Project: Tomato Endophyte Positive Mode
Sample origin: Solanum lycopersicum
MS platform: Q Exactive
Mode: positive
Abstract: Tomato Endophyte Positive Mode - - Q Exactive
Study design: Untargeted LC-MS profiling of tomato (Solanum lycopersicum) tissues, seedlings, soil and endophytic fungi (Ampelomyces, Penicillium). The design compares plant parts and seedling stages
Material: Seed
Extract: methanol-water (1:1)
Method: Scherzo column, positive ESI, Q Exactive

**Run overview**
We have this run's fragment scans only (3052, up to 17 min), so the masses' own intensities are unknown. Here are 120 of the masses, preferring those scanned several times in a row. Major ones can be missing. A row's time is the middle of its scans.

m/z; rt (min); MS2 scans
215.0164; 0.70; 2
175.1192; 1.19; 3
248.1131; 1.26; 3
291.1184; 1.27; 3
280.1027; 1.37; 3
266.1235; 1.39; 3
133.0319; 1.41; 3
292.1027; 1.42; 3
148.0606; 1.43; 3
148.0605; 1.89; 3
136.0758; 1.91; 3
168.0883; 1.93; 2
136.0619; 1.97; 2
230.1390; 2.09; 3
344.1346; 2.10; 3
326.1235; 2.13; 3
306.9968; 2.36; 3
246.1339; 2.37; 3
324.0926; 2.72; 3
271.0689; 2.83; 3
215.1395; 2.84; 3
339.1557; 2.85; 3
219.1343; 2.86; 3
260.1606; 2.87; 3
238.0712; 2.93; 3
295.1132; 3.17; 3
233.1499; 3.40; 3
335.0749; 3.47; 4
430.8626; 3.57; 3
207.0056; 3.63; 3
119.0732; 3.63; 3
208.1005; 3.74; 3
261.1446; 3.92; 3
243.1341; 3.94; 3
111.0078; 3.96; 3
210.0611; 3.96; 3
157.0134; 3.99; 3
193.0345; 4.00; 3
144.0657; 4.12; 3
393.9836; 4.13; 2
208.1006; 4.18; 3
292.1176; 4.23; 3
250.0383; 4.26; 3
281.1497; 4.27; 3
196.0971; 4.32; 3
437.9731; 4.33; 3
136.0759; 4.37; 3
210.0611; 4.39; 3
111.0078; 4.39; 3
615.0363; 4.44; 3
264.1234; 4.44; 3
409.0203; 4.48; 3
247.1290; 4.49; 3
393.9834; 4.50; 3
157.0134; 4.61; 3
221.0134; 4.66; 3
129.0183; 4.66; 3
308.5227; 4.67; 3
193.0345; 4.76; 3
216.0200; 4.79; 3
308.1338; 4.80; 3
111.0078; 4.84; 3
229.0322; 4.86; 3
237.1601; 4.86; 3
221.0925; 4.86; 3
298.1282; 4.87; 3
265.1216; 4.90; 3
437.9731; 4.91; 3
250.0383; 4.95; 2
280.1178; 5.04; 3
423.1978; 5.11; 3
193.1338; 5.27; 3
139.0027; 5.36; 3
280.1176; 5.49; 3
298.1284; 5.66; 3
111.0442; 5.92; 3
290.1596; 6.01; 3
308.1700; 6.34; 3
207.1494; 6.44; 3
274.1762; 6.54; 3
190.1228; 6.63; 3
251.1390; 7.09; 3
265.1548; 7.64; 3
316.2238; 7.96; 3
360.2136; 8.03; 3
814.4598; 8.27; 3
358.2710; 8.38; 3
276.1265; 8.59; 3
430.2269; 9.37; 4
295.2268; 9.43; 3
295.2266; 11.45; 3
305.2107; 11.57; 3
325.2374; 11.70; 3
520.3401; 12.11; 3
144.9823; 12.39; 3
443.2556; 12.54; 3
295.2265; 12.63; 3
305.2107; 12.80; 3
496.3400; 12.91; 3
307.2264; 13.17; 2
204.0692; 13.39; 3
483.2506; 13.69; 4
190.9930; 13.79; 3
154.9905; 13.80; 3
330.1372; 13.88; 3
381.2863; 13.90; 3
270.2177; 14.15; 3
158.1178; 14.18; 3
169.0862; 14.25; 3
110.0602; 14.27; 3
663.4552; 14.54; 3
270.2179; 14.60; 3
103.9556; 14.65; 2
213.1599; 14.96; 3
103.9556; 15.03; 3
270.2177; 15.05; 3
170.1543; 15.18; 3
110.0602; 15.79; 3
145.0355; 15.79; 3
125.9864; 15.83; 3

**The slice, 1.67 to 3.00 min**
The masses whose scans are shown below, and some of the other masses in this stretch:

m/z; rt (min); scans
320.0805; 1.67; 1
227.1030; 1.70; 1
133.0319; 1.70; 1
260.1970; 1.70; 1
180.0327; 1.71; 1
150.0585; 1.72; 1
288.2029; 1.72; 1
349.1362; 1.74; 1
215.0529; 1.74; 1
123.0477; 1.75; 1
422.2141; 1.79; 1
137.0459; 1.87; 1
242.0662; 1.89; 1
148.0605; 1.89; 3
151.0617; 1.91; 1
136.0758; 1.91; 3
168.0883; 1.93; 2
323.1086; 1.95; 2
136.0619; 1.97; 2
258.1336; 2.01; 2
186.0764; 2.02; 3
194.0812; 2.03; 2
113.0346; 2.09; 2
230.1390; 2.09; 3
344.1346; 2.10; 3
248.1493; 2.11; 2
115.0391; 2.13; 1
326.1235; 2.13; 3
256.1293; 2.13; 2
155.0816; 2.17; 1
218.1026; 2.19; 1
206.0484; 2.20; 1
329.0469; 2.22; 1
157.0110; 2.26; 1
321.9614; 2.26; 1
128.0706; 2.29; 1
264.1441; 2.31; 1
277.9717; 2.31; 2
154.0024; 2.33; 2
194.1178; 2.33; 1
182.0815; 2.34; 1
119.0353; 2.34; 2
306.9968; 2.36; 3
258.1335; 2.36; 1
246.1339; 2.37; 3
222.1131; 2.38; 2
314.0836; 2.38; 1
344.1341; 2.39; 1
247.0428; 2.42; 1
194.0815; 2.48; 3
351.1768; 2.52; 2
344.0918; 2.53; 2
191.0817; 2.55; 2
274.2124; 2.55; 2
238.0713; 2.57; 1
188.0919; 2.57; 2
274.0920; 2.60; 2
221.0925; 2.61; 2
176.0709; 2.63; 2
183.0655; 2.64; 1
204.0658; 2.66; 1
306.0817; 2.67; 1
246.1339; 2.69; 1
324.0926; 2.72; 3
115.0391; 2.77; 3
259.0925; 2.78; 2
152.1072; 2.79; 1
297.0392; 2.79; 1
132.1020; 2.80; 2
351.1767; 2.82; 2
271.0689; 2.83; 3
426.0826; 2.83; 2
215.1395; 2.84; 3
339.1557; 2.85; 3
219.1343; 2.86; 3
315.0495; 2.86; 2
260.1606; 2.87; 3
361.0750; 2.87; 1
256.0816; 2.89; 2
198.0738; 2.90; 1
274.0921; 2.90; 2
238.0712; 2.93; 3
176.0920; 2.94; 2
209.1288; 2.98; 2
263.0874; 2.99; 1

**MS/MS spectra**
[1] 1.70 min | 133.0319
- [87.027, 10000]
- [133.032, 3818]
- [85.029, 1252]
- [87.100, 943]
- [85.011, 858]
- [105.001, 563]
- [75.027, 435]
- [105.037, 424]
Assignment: Likely formula C5H8O2S ([M+H]+, ion C5H9O2S+).
Assigned peaks: 133.032 C5H9O2S+ (precursor); 105.037 C4H9OS+ (loss of CO); 105.001 C3H5O2S+ (loss of C2H4); 87.027 C4H7S+ (loss of CH2O2); 85.029 C4H5O2+ (loss of CH4S); 85.011 C4H5S+ (loss of CH4O2); 75.027 C3H7S+ (loss of C2H2O2)
Chance of each structure for C5H8O2S [M+H]+: 3-methylsulfanyloxolan-2-one, CSC1CCOC1=O 31%; other 69%

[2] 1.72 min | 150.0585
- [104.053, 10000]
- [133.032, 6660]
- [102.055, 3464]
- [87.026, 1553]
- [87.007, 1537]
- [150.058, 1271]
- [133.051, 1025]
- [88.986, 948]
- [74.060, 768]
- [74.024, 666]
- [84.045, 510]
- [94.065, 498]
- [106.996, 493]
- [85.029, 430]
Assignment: C5H11NO2S, [M+H]+: Methionine or an isomer (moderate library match). CSCCC(N)C(=O)O. Compound class: Organic acids and derivatives > Carboxylic acids and derivatives.
Assigned peaks: 150.058 C5H12NO2S+ (precursor); 133.032 C5H9O2S+ (loss of NH3); 104.053 C4H10NS+ (loss of CH2O2); 102.055 C4H8NO2+ (loss of CH4S); 87.026 C4H7S+ (loss of CH5NO2); 85.029 C4H5O2+; 84.045 C4H6NO+; 74.060 C3H8NO+ (loss of C2H4OS); 74.024 C2H4NO2+ (loss of C3H8S)

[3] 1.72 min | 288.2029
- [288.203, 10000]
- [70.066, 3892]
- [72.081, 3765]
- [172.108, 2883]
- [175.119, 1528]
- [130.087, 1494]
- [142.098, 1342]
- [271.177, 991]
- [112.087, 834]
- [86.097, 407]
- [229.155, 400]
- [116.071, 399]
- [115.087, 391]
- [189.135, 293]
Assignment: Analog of Valylarginine (CC(C)C(N)C(=O)NC(CCCN=C(N)N)C(=O)O); mass difference +14.0157, +CH2. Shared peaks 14, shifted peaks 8. Likely C12H25N5O3, observed as [M+H]+. Suggests one more CH2 (methylated form or homolog). The formula is firmer than the structure.
Assigned peaks: 288.203 C12H26N5O3+ (precursor); 271.177 C12H23N4O3+ (loss of NH3); 229.155 C11H21N2O3+ (loss of CH5N3); 189.135 C7H17N4O2+ (loss of C5H9NO); 175.119 C6H15N4O2+ (loss of C6H11NO); 172.108 C7H14N3O2+ (loss of C5H12N2O); 142.098 C6H12N3O+ (loss of C6H14N2O2); 130.087 C6H12NO2+ (loss of C6H14N4O); 116.071 C5H10NO2+ (loss of C7H16N4O); 115.087 C5H11N2O+ (loss of C7H15N3O2); 112.087 C5H10N3+ (loss of C7H16N2O3); 86.097 C5H12N+; 72.081 C4H10N+; 70.066 C4H8N+

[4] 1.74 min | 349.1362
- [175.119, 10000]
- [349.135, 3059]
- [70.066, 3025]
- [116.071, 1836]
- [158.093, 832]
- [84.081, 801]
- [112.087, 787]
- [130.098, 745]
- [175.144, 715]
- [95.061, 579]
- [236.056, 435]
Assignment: Likely formula C12H20N4O8 ([M+H]+, ion C12H21N4O8+). Likely class: Carboxylic acids and derivatives.
Assigned peaks: 349.135 C12H21N4O8+ (precursor); 236.056 C11H10NO5+; 175.144 C8H19N2O2+ (loss of C4H2N2O6); 175.119 C6H15N4O2+ (loss of C6H6O6); 158.093 C6H12N3O2+ (loss of C6H9NO6); 130.098 C5H12N3O+; 116.071 C5H10NO2+; 112.087 C5H10N3+; 95.061 C5H7N2+; 84.081 C5H10N+; 70.066 C4H8N+
Chance of each structure for C12H20N4O8 [M+H]+: N=C(N)NCCCC(NC(=O)C(O)(CC(=O)O)CC(=O)O)C(=O)O 17%; NC(N)=NCCCC(N)C(=O)OC(=O)CC(O)(CC(=O)O)C(=O)O 4%; N2-(2-Carboxymethyl-2-hydroxysuccinoyl)arginine, COC(=O)C(O)(CC(=O)O)C(=O)NC(CCCNC(=N)N)C(=O)O 3%; other 76%

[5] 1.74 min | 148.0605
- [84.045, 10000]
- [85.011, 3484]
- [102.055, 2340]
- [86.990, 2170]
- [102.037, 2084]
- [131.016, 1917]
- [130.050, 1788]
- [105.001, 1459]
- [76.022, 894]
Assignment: Likely glutamic acid, NC(CCC(=O)O)C(=O)O (C5H9NO4, [M+H]+).
Assigned peaks: 130.050 C5H8NO3+ (loss of H2O); 102.055 C4H8NO2+ (loss of CH2O2); 84.045 C4H6NO+ (loss of CH2O2 + H2O)
Chance of each structure for C5H9NO4 [M+H]+: glutamic acid, NC(CCC(=O)O)C(=O)O 72%; 4-amino-4-formyloxybutanoic acid, NC(CCC(=O)O)OC=O 3%; 3-hydroxypropionyl glycine, O=C(O)CNC(=O)CCO (in silico) 3%; other 22%

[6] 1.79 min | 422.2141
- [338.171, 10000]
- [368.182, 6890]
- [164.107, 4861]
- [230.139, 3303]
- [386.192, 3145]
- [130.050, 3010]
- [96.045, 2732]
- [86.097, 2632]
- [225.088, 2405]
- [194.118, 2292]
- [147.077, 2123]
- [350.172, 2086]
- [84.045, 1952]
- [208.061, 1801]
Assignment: Likely formula C17H31N3O9 ([M+H]+, ion C17H32N3O9+). Likely class: Carboxylic acids and derivatives.
Assigned peaks: 386.192 C17H28N3O7+ (loss of 2 H2O); 368.182 C17H26N3O6+ (loss of 3 H2O); 350.172 C17H24N3O5+; 338.171 C16H24N3O5+; 230.139 C11H20NO4+ (loss of C6H12N2O5); 225.088 C10H13N2O4+; 208.061 C10H10NO4+; 194.118 C11H16NO2+; 164.107 C10H14NO+; 147.077 C5H11N2O3+; 130.050 C5H8NO3+; 96.045 C5H6NO+; 86.097 C5H12N+; 84.045 C4H6NO+

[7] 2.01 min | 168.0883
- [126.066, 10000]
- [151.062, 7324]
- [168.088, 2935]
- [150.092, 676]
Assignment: Likely formula C6H9N5O ([M+H]+, ion C6H10N5O+). Likely class: Diazines.
Assigned peaks: 168.088 C6H10N5O+ (precursor); 151.062 C6H7N4O+ (loss of NH3); 126.066 C5H8N3O+ (loss of CH2N2)

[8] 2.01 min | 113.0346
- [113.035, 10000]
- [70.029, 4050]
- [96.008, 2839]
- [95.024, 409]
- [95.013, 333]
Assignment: C4H4N2O2, seen as [M+H]+. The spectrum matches Uracil, O=c1cc[nH]c(=O)[nH]1 (MSI level 2). A positional isomer or stereoisomer could give the same spectrum. Compound class: Organoheterocyclic compounds > Diazines.
Assigned peaks: 113.035 C4H5N2O2+ (precursor); 96.008 C4H2NO2+ (loss of NH3); 95.024 C4H3N2O+ (loss of H2O); 70.029 C3H4NO+ (loss of HNCO)

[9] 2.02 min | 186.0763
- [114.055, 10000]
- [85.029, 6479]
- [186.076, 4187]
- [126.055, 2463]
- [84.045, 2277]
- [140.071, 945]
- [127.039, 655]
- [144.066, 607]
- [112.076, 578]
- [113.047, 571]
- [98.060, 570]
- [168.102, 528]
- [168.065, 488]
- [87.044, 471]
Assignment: Ion formula C8H12NO4+; adduct and structure open.
Assigned peaks: 186.076 C8H12NO4+ (precursor); 168.065 C8H10NO3+ (loss of H2O); 144.066 C6H10NO3+ (loss of C2H2O); 140.071 C7H10NO2+ (loss of CH2O2); 127.039 C6H7O3+ (loss of C2H5NO); 126.055 C6H8NO2+ (loss of C2H4O2); 114.055 C5H8NO2+ (loss of C3H4O2); 112.076 C6H10NO+ (loss of C2H2O3); 98.060 C5H8NO+ (loss of C3H4O3); 87.044 C4H7O2+ (loss of C4H5NO2); 85.029 C4H5O2+ (loss of C4H7NO2); 84.045 C4H6NO+ (loss of C4H6O3)

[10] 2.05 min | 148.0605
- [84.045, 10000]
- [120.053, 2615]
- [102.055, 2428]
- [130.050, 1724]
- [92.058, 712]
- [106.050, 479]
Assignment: glutamic acid, NC(CCC(=O)O)C(=O)O; C5H9NO4, [M+H]+. No standard was run. Likely class: Carboxylic acids and derivatives.
Assigned peaks: 130.050 C5H8NO3+ (loss of H2O); 106.050 C3H8NO3+ (loss of C2H2O); 102.055 C4H8NO2+ (loss of CH2O2); 84.045 C4H6NO+ (loss of CH2O2 + H2O)
Chance of each structure for C5H9NO4 [M+H]+: glutamic acid, NC(CCC(=O)O)C(=O)O 90%; other 10%

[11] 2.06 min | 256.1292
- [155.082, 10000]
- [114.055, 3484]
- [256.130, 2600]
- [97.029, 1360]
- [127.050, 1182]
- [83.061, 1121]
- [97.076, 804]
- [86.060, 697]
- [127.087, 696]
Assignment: Ion formula C11H18N3O4+; adduct and structure open. Likely class: Carboxylic acids and derivatives.
Assigned peaks: 256.130 C11H18N3O4+ (precursor); 155.082 C7H11N2O2+ (loss of C4H7NO2); 127.087 C6H11N2O+ (loss of C5H7NO3); 127.050 C5H7N2O2+ (loss of C6H11NO2); 114.055 C5H8NO2+ (loss of C6H10N2O2); 97.076 C5H9N2+ (loss of C6H9NO4); 97.029 C5H5O2+ (loss of C6H13N3O2); 86.060 C4H8NO+ (loss of C7H10N2O3); 83.061 C4H7N2+ (loss of C7H11NO4)

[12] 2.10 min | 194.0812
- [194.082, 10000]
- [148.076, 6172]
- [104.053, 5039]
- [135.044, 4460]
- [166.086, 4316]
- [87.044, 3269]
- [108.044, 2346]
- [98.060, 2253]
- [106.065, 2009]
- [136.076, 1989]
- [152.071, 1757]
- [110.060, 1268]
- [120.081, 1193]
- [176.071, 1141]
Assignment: Ion formula C10H12NO3+; adduct and structure open.
Assigned peaks: 194.082 C10H12NO3+ (precursor); 176.071 C10H10NO2+ (loss of H2O); 166.086 C9H12NO2+ (loss of CO); 152.071 C8H10NO2+ (loss of C2H2O); 148.076 C9H10NO+ (loss of CH2O2); 136.076 C8H10NO+ (loss of C2H2O2); 135.044 C8H7O2+ (loss of C2H5NO); 120.081 C8H10N+ (loss of C2H2O3); 110.060 C6H8NO+ (loss of C4H4O2); 108.044 C6H6NO+ (loss of C4H6O2); 106.065 C7H8N+ (loss of C3H4O3); 98.060 C5H8NO+ (loss of C5H4O2); 87.044 C4H7O2+ (loss of C6H5NO)

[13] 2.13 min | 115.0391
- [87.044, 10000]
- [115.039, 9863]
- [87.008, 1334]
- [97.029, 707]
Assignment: Ion formula C5H7O3+; adduct and structure open.
Assigned peaks: 115.039 C5H7O3+ (precursor); 97.029 C5H5O2+ (loss of H2O); 87.044 C4H7O2+ (loss of CO); 87.008 C3H3O3+ (loss of C2H4)

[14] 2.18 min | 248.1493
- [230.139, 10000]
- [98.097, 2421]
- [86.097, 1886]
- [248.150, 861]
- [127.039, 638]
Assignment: Tentatively the lipid CAR 4:0;O (C11H21NO5, [M+H]+).
Assigned peaks: 248.150 C11H22NO5+ (precursor); 230.139 C11H20NO4+ (loss of H2O); 127.039 C6H7O3+; 98.097 C6H12N+ (loss of C5H10O5); 86.097 C5H12N+ (loss of C6H10O5)

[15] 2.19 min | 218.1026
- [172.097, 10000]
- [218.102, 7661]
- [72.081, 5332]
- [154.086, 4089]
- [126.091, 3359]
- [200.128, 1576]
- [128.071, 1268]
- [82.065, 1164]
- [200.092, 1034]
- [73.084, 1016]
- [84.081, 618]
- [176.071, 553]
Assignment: Likely formula C9H15NO5 ([M+H]+, ion C9H16NO5+). Likely class: Carboxylic acids and derivatives.
Assigned peaks: 218.102 C9H16NO5+ (precursor); 200.092 C9H14NO4+ (loss of H2O); 172.097 C8H14NO3+ (loss of CH2O2); 154.086 C8H12NO2+ (loss of CH2O2 + H2O); 128.071 C6H10NO2+ (loss of C3H6O3); 126.091 C7H12NO+ (loss of C2H4O4); 84.081 C5H10N+ (loss of C4H6O5); 82.065 C5H8N+ (loss of C4H8O5); 72.081 C4H10N+ (loss of C5H6O5)
Chance of each structure for C9H15NO5 [M+H]+: 6-amino-3,3-dimethyl-2-oxoheptanedioic acid, CC(C)(CCC(N)C(=O)O)C(=O)C(=O)O 12%; NC(CCCCCC(=O)C(=O)O)C(=O)O (in silico) 8%; 2-amino-8-hydroxy-6,7-dioxononanoic acid, CC(O)C(=O)C(=O)CCCC(N)C(=O)O 5%; other 75%

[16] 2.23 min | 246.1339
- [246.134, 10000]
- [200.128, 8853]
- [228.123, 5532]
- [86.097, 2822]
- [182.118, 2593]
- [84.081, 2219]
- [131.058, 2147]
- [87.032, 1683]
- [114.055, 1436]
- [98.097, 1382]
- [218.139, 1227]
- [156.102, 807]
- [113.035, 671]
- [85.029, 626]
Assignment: Ion formula C11H20NO5+; adduct and structure open. Likely class: Carboxylic acids and derivatives.
Assigned peaks: 246.134 C11H20NO5+ (precursor); 228.123 C11H18NO4+ (loss of H2O); 218.139 C10H20NO4+ (loss of CO); 200.128 C10H18NO3+ (loss of CH2O2); 182.118 C10H16NO2+ (loss of CH2O2 + H2O); 156.102 C8H14NO2+ (loss of C3H6O3); 114.055 C5H8NO2+ (loss of C6H12O3); 98.097 C6H12N+ (loss of C5H8O5); 86.097 C5H12N+ (loss of C6H8O5); 85.029 C4H5O2+ (loss of C7H15NO3); 84.081 C5H10N+ (loss of C6H10O5)

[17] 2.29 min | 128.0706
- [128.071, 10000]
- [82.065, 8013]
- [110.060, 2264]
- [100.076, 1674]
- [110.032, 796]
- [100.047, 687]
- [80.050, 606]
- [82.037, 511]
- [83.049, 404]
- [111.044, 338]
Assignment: Ion formula C6H10NO2+; adduct and structure open.
Assigned peaks: 128.071 C6H10NO2+ (precursor); 111.044 C6H7O2+ (loss of NH3); 110.060 C6H8NO+ (loss of H2O); 100.076 C5H10NO+ (loss of CO); 83.049 C5H7O+ (loss of CH3NO); 82.065 C5H8N+ (loss of CH2O2); 80.050 C5H6N+ (loss of CH4O2)

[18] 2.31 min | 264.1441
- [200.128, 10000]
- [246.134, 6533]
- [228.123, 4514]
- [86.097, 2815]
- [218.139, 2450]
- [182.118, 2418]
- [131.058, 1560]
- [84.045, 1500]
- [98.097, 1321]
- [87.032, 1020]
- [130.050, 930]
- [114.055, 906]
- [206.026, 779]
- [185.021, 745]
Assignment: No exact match. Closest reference: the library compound, CC(C)CC(NC(C=O)C(O)C(O)C(O)CO)C(=O)O ([M+H]+ 294.1547), shifted by -30.0106 (-CH2O). 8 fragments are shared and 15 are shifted. Formula C11H21NO6, [M+H]+. The formula is firmer than the structure.
Assigned peaks: 246.134 C11H20NO5+ (loss of H2O); 228.123 C11H18NO4+ (loss of 2 H2O); 218.139 C10H20NO4+ (loss of CH2O2); 200.128 C10H18NO3+ (loss of CH2O2 + H2O); 182.118 C10H16NO2+; 130.050 C5H8NO3+ (loss of C6H14O3); 114.055 C5H8NO2+ (loss of C6H14O4); 98.097 C6H12N+ (loss of C5H10O6); 86.097 C5H12N+ (loss of C6H10O6); 84.045 C4H6NO+ (loss of C7H16O5)

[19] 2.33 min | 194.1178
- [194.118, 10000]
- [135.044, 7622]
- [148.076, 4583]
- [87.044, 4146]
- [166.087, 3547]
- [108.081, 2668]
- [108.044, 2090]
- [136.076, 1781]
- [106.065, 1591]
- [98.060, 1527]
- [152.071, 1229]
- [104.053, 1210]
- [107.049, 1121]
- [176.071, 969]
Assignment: Likely formula C11H15NO2 ([M+H]+, ion C11H16NO2+).
Assigned peaks: 194.118 C11H16NO2+ (precursor); 166.087 C9H12NO2+ (loss of C2H4); 152.071 C8H10NO2+ (loss of C3H6); 148.076 C9H10NO+ (loss of C2H6O); 136.076 C8H10NO+ (loss of C3H6O); 135.044 C8H7O2+ (loss of C3H9N); 108.081 C7H10N+ (loss of C4H6O2); 108.044 C6H6NO+ (loss of C5H10O); 107.049 C7H7O+ (loss of C4H9NO); 106.065 C7H8N+ (loss of C4H8O2); 98.060 C5H8NO+ (loss of C6H8O); 87.044 C4H7O2+ (loss of C7H9N)
Chance of each structure: isoproterenol, CC(C)NCC(O)c1ccc(O)c(O)c1 as [M+H-H2O]+ 5%; 2-phenyl-2-(propylamino)acetic acid, CCCNC(C(=O)O)c1ccccc1 as [M+H]+ 5%; 2-phenyl-2-(propan-2-ylamino)acetic acid, CC(C)NC(C(=O)O)c1ccccc1 as [M+H]+ 3%; other 87%

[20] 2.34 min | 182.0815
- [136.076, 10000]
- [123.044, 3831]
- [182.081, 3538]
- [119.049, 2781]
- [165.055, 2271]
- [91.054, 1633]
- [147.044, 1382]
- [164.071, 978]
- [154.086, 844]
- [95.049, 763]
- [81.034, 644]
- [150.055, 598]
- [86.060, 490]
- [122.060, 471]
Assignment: Ion formula C9H12NO3+; adduct and structure open. Likely class: Carboxylic acids and derivatives.
Assigned peaks: 182.081 C9H12NO3+ (precursor); 165.055 C9H9O3+ (loss of NH3); 164.071 C9H10NO2+ (loss of H2O); 154.086 C8H12NO2+ (loss of CO); 150.055 C8H8NO2+ (loss of CH4O); 147.044 C9H7O2+ (loss of H2O + NH3); 136.076 C8H10NO+ (loss of CH2O2); 123.044 C7H7O2+ (loss of C2H5NO); 122.060 C7H8NO+ (loss of C2H4O2); 119.049 C8H7O+ (loss of CH5NO2); 95.049 C6H7O+ (loss of C3H5NO2); 91.054 C7H7+ (loss of C2H5NO3); 86.060 C4H8NO+ (loss of C5H4O2); 81.034 C5H5O+ (loss of C4H7NO2)

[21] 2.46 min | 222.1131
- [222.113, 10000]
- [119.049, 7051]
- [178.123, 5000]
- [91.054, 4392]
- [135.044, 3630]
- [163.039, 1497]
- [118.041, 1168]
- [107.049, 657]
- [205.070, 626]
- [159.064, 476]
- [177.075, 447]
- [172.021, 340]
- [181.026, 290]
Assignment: Ion formula C12H16NO3+; adduct and structure open.
Assigned peaks: 222.113 C12H16NO3+ (precursor); 178.123 C11H16NO+ (loss of CO2); 163.039 C9H7O3+ (loss of C3H9N); 135.044 C8H7O2+ (loss of C4H9NO); 119.049 C8H7O+ (loss of C4H9NO2); 118.041 C8H6O+•; 107.049 C7H7O+ (loss of C5H9NO2); 91.054 C7H7+ (loss of C5H9NO3)

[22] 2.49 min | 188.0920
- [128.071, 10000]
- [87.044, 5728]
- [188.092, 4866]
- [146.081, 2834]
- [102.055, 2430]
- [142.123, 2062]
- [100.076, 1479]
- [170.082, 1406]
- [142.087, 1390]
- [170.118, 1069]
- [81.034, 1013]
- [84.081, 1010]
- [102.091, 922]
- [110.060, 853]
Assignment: Ion formula C8H14NO4+; adduct and structure open.
Assigned peaks: 188.092 C8H14NO4+ (precursor); 170.082 C8H12NO3+ (loss of H2O); 146.081 C6H12NO3+ (loss of C2H2O); 142.087 C7H12NO2+ (loss of CH2O2); 128.071 C6H10NO2+ (loss of C2H4O2); 110.060 C6H8NO+ (loss of C2H6O3); 102.091 C5H12NO+ (loss of C3H2O3); 102.055 C4H8NO2+ (loss of C4H6O2); 100.076 C5H10NO+ (loss of C3H4O3); 87.044 C4H7O2+ (loss of C4H7NO2); 84.081 C5H10N+ (loss of C3H4O4); 81.034 C5H5O+ (loss of C3H9NO3)

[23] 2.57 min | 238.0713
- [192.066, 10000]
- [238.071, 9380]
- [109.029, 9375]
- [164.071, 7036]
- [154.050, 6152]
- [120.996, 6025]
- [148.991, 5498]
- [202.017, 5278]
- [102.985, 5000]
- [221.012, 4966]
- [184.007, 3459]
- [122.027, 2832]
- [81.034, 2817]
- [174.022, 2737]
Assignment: Ion formula C11H12NO5+; adduct and structure open.
Assigned peaks: 238.071 C11H12NO5+ (precursor); 192.066 C10H10NO3+ (loss of CH2O2); 164.071 C9H10NO2+ (loss of C2H2O3); 154.050 C7H8NO3+ (loss of C4H4O2); 109.029 C6H5O2+ (loss of C5H7NO3); 81.034 C5H5O+ (loss of C6H7NO4)
Chance of each structure for C11H11NO5 [M+H]+: O=C(CN1C(=O)CCC1C(=O)O)c1ccco1 36%; 2-(7-hydroxy-2-methyl-3-oxo-1,4-benzoxazin-4-yl)acetic acid, CC1Oc2cc(O)ccc2N(CC(=O)O)C1=O 4%; 2-(6-hydroxy-2-methyl-3-oxo-1,4-benzoxazin-4-yl)acetic acid, CC1Oc2ccc(O)cc2N(CC(=O)O)C1=O 3%; other 57%

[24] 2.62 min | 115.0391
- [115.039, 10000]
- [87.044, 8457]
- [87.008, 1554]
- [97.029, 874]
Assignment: Ion formula C5H7O3+; adduct and structure open.
Assigned peaks: 115.039 C5H7O3+ (precursor); 97.029 C5H5O2+ (loss of H2O); 87.044 C4H7O2+ (loss of CO); 87.008 C3H3O3+ (loss of C2H4)

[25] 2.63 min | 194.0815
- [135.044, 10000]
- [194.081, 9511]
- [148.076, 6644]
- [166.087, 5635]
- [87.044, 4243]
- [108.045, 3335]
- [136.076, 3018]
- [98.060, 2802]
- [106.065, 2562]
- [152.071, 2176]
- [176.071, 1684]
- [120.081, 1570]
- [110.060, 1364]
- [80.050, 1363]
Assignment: Ion formula C10H12NO3+; adduct and structure open.
Assigned peaks: 194.081 C10H12NO3+ (precursor); 176.071 C10H10NO2+ (loss of H2O); 166.087 C9H12NO2+ (loss of CO); 152.071 C8H10NO2+ (loss of C2H2O); 148.076 C9H10NO+ (loss of CH2O2); 136.076 C8H10NO+ (loss of C2H2O2); 135.044 C8H7O2+ (loss of C2H5NO); 120.081 C8H10N+ (loss of C2H2O3); 110.060 C6H8NO+ (loss of C4H4O2); 108.045 C6H6NO+ (loss of C4H6O2); 106.065 C7H8N+ (loss of C3H4O3); 98.060 C5H8NO+ (loss of C5H4O2); 87.044 C4H7O2+ (loss of C6H5NO); 80.050 C5H6N+ (loss of C5H6O3)

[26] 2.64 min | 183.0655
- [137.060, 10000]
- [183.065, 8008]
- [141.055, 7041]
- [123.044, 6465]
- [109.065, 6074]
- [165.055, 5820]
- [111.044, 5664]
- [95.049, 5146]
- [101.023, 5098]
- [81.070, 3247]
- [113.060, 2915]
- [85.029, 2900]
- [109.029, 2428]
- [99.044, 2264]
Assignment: Ion formula C9H11O4+; adduct and structure open.
Assigned peaks: 183.065 C9H11O4+ (precursor); 165.055 C9H9O3+ (loss of H2O); 141.055 C7H9O3+ (loss of C2H2O); 137.060 C8H9O2+ (loss of CH2O2); 123.044 C7H7O2+ (loss of C2H4O2); 113.060 C6H9O2+ (loss of C3H2O2); 111.044 C6H7O2+ (loss of C3H4O2); 109.065 C7H9O+ (loss of C2H2O3); 109.029 C6H5O2+ (loss of C3H6O2); 101.023 C4H5O3+ (loss of C5H6O); 99.044 C5H7O2+ (loss of C4H4O2); 95.049 C6H7O+ (loss of C3H4O3); 85.029 C4H5O2+ (loss of C5H6O2); 81.070 C6H9+ (loss of C3H2O4)

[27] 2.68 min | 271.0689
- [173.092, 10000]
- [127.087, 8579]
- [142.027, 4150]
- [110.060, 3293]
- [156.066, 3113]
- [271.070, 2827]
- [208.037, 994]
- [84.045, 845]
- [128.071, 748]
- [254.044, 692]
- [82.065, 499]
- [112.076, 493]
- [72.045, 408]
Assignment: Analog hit: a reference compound | O=C(O)CCC(NCCOP(=O)(O)O)C(=O)O | [M+H]+ | delta -0.9840 | +HN -O. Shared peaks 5, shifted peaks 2. Likely C7H15N2O7P, observed as [M+H]+. The formula is firmer than the structure.
Assigned peaks: 271.070 C7H16N2O7P+ (precursor); 173.092 C7H13N2O3+ (loss of H3PO4); 128.071 C6H10NO2+ (loss of CH6NO5P); 127.087 C6H11N2O+ (loss of CH5O6P); 110.060 C6H8NO+; 84.045 C4H6NO+ (loss of C3H10NO6P); 82.065 C5H8N+ (loss of C2H8NO7P)

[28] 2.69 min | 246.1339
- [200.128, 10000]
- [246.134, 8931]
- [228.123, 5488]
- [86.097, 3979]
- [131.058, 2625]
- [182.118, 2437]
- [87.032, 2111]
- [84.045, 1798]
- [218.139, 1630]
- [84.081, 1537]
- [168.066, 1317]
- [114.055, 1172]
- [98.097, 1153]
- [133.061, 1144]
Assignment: Ion formula C11H20NO5+; adduct and structure open. Likely class: Carboxylic acids and derivatives.
Assigned peaks: 246.134 C11H20NO5+ (precursor); 228.123 C11H18NO4+ (loss of H2O); 218.139 C10H20NO4+ (loss of CO); 200.128 C10H18NO3+ (loss of CH2O2); 182.118 C10H16NO2+ (loss of CH2O2 + H2O); 168.066 C8H10NO3+; 114.055 C5H8NO2+ (loss of C6H12O3); 98.097 C6H12N+ (loss of C5H8O5); 86.097 C5H12N+ (loss of C6H8O5); 84.081 C5H10N+ (loss of C6H10O5); 84.045 C4H6NO+ (loss of C7H14O4)

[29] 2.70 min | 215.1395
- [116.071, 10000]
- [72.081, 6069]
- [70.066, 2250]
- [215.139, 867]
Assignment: C10H18N2O3, seen as [M+H]+. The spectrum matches Valylproline, CC(C)C(N)C(=O)N1CCCC1C(=O)O (MSI level 2). (Organic acids and derivatives > Carboxylic acids and derivatives).
Assigned peaks: 215.139 C10H19N2O3+ (precursor); 116.071 C5H10NO2+ (piece *N1CCCC1C(=O)O); 72.081 C4H10N+ valine immonium; 70.066 C4H8N+ pyrrolinium (proline/pyrrolidine immonium)

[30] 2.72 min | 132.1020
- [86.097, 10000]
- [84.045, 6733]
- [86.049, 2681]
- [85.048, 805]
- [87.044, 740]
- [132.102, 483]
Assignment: Ion formula C6H14NO2+; adduct and structure open. Likely class: Carboxylic acids and derivatives. Possibly formed in the source.
Assigned peaks: 132.102 C6H14NO2+ (precursor); 87.044 C4H7O2+ (loss of C2H7N); 86.097 C5H12N+ (loss of CH2O2); 84.045 C4H6NO+

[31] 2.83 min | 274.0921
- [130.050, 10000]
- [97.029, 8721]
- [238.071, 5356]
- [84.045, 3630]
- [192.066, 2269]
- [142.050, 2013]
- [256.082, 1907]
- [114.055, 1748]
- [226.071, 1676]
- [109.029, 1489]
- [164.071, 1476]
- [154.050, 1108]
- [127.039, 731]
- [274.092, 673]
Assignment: Ion formula C11H16NO7+; adduct and structure open. Likely class: Carboxylic acids and derivatives.
Assigned peaks: 274.092 C11H16NO7+ (precursor); 256.082 C11H14NO6+ (loss of H2O); 238.071 C11H12NO5+ (loss of 2 H2O); 226.071 C10H12NO5+ (loss of CH4O2); 192.066 C10H10NO3+; 164.071 C9H10NO2+ (loss of C2H6O5); 154.050 C7H8NO3+ (loss of C4H8O4); 142.050 C6H8NO3+ (loss of C5H8O4); 130.050 C5H8NO3+ (loss of C6H8O4); 127.039 C6H7O3+ (loss of C5H9NO4); 114.055 C5H8NO2+ (loss of C6H8O5); 109.029 C6H5O2+ (loss of C5H11NO5); 97.029 C5H5O2+ (loss of C6H11NO5); 84.045 C4H6NO+ (loss of C7H10O6)
Chance of each structure for C11H17NO8 [M+H-H2O]+: N-Fructosyl pyroglutamate, O=C(O)C1CCC(=O)N1CC1(O)OC(CO)C(O)C1O 12%; O=C(O)C1CCC(=O)N1CC1(O)OCC(O)C(O)C1O 7%; O=C(CN1C(=O)CCC1C(=O)O)C(O)C(O)C(O)CO 4%; other 77%

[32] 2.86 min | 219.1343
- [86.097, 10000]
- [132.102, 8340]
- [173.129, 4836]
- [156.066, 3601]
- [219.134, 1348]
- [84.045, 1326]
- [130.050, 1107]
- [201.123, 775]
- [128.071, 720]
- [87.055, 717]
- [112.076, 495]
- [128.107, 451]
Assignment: Likely formula C9H18N2O4 ([M+H]+, ion C9H19N2O4+). Likely class: Carboxylic acids and derivatives.
Assigned peaks: 219.134 C9H19N2O4+ (precursor); 201.123 C9H17N2O3+ (loss of H2O); 173.129 C8H17N2O2+ (loss of CH2O2); 156.066 C7H10NO3+; 132.102 C6H14NO2+ (loss of C3H5NO2); 130.050 C5H8NO3+ (loss of C4H11NO); 128.107 C7H14NO+ (loss of C2H5NO3); 128.071 C6H10NO2+ (loss of C3H9NO2); 112.076 C6H10NO+ (loss of C3H9NO3); 87.055 C3H7N2O+ (loss of C6H12O3); 86.097 C5H12N+ (loss of C4H7NO4); 84.045 C4H6NO+ (loss of C5H13NO3)

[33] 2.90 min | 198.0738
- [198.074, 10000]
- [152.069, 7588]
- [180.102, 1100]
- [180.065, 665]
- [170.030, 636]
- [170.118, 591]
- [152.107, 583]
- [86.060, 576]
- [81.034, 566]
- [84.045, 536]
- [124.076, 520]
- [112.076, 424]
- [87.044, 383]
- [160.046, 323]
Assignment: Ion formula probably C7H13NNaO4+. A better scan would help confirm this.
Assigned peaks: 198.074 C7H13NNaO4+ (precursor); 152.069 C6H11NNaO2+ (loss of CH2O2); 124.076 C7H10NO+; 112.076 C6H10NO+ (loss of CH3NaO3); 87.044 C4H7O2+ (loss of C3H6NNaO2); 86.060 C4H8NO+ (loss of C3H5NaO3); 84.045 C4H6NO+ (loss of C3H7NaO3); 81.034 C5H5O+
Chance of each structure for C7H13NO4 [M+Na]+: 2-aminoheptanedioic acid, NC(CCCCC(=O)O)C(=O)O 9%; 2-[[(1R)-1-carboxyethyl]amino]butanoic acid, CCC(NC(C)C(=O)O)C(=O)O 3%; other 88%

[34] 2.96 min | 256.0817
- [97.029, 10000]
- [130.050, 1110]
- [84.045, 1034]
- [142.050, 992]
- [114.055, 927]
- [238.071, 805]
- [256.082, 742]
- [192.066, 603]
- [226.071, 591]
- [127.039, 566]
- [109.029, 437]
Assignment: Ion formula C11H14NO6+; adduct and structure open.
Assigned peaks: 256.082 C11H14NO6+ (precursor); 238.071 C11H12NO5+ (loss of H2O); 226.071 C10H12NO5+ (loss of CH2O); 192.066 C10H10NO3+ (loss of CH2O2 + H2O); 142.050 C6H8NO3+ (loss of C5H6O3); 130.050 C5H8NO3+ (loss of C6H6O3); 127.039 C6H7O3+ (loss of C5H7NO3); 114.055 C5H8NO2+ (loss of C6H6O4); 109.029 C6H5O2+ (loss of C5H9NO4); 97.029 C5H5O2+ (loss of C6H9NO4); 84.045 C4H6NO+ (loss of C7H8O5)

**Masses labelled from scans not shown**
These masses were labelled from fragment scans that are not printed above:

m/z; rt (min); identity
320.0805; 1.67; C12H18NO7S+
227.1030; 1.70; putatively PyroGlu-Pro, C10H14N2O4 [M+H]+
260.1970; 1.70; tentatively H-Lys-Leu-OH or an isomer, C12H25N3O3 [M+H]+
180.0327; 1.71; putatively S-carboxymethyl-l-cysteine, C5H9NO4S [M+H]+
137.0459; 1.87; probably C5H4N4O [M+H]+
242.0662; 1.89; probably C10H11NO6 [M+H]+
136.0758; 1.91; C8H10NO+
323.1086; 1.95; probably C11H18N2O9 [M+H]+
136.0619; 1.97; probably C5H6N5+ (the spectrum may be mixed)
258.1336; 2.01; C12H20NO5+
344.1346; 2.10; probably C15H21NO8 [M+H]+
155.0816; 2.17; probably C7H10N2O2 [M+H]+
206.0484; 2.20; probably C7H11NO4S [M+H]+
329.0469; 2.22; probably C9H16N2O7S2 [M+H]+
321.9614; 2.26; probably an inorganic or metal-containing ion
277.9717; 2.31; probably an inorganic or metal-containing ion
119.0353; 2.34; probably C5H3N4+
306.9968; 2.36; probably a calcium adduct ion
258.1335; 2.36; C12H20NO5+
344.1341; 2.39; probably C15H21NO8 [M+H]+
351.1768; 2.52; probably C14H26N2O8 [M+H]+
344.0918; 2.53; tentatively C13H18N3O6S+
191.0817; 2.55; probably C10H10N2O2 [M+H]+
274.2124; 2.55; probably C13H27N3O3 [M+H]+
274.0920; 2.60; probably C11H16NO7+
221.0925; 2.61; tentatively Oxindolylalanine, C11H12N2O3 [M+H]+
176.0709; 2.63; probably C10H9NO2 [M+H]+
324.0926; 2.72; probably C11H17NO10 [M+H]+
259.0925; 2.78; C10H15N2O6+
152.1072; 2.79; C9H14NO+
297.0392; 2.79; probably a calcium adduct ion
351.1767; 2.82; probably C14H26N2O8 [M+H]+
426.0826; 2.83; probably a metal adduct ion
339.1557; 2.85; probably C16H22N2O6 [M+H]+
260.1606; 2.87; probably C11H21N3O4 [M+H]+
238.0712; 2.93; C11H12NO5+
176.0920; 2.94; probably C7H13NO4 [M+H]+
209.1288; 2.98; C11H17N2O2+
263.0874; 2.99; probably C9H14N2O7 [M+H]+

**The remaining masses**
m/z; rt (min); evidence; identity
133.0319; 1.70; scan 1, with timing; probably [M+H-NH3]+ of the molecule that gives 150.0585 (tentatively Methionine or an isomer)
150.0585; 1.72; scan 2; tentatively Methionine or an isomer, C5H11NO2S [M+H]+
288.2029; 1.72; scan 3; probably C12H25N5O3 [M+H]+
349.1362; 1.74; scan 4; probably C12H20N4O8 [M+H]+
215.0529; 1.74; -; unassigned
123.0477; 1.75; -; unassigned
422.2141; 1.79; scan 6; probably C17H31N3O9 [M+H]+
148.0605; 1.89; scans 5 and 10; likely glutamic acid, C5H9NO4 [M+H]+
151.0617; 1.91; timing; probably [M+H-NH3]+ of the molecule that gives 168.0883 (C6H9N5O)
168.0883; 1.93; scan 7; probably C6H9N5O [M+H]+
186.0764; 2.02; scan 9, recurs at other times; C8H12NO4+ (perhaps background, or a peak's tail)
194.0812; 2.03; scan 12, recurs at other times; C10H12NO3+ (perhaps background, or a peak's tail)
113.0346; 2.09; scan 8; putatively Uracil, C4H4N2O2 [M+H]+
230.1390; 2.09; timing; probably [M+H-H2O]+ of the molecule that gives 248.1493 (tentatively CAR 4:0;O)
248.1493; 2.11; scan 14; tentatively CAR 4:0;O, C11H21NO5 [M+H]+
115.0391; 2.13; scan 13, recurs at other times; C5H7O3+ (perhaps background, or a peak's tail)
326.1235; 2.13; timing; probably [M+H-H2O]+ of the molecule that gives 344.1346 (C15H21NO8)
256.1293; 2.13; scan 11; C11H18N3O4+
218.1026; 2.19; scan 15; probably C9H15NO5 [M+H]+
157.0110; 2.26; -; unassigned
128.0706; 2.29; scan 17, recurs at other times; C6H10NO2+ (perhaps background, or a peak's tail)
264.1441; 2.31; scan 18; probably C11H21NO6 [M+H]+
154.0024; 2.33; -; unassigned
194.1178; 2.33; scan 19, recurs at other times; probably C11H15NO2 [M+H]+ (perhaps background, or a peak's tail)
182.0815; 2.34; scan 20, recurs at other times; C9H12NO3+ (perhaps background, or a peak's tail)
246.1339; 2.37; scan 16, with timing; probably [M+H-H2O]+ of the molecule that gives 264.1441 (C11H21NO6)
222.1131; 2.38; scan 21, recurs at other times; C12H16NO3+ (perhaps background, or a peak's tail)
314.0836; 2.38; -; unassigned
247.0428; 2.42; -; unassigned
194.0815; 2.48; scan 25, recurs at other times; C10H12NO3+ (perhaps background, or a peak's tail)
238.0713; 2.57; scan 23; C11H12NO5+
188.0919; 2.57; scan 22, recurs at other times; C8H14NO4+ (perhaps background, or a peak's tail)
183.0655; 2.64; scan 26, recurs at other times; C9H11O4+ (perhaps background, or a peak's tail)
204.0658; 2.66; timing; probably [M+H-NH3]+ of the molecule that gives 221.0925 (tentatively Oxindolylalanine)
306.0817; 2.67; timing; probably [M+H-H2O]+ of the molecule that gives 324.0926 (C11H17NO10)
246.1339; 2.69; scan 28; C11H20NO5+
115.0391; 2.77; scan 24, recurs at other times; C5H7O3+ (perhaps background, or a peak's tail)
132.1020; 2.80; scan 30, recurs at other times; C6H14NO2+ (perhaps background, or a peak's tail)
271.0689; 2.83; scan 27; probably C7H15N2O7P [M+H]+
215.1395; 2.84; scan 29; putatively Valylproline, C10H18N2O3 [M+H]+
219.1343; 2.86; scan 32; probably C9H18N2O4 [M+H]+
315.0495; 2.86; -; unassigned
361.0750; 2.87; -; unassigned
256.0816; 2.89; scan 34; C11H14NO6+
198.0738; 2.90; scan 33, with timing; probably [M+Na]+ of the molecule that gives 176.0920 (C7H13NO4)
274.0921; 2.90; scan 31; C11H16NO7+

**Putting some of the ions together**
- At 1.72 min, 2 masses probably come from one molecule, tentatively Methionine or an isomer (C5H11NO2S): 150.0585 [M+H]+ and 133.0319 [M+H-NH3]+.
- At 1.93 min, 2 masses probably come from one molecule, C6H9N5O: 168.0883 [M+H]+ and 151.0617 [M+H-NH3]+.
- At 2.10 min, 2 masses probably come from one molecule, C15H21NO8: 344.1346 [M+H]+ and 326.1235 [M+H-H2O]+.
- At 2.11 min, 2 masses probably come from one molecule, tentatively CAR 4:0;O (C11H21NO5): 248.1493 [M+H]+ and 230.1390 [M+H-H2O]+.
- At 2.31 min, 2 masses probably come from one molecule, C11H21NO6: 264.1441 [M+H]+ and 246.1339 [M+H-H2O]+.
- At 2.61 min, 2 masses probably come from one molecule, tentatively Oxindolylalanine (C11H12N2O3): 221.0925 [M+H]+ and 204.0658 [M+H-NH3]+.
- At 2.72 min, 2 masses probably come from one molecule, C11H17NO10: 324.0926 [M+H]+ and 306.0817 [M+H-H2O]+.
- At 2.94 min, 2 masses probably come from one molecule, C7H13NO4: 176.0920 [M+H]+ and 198.0738 [M+Na]+.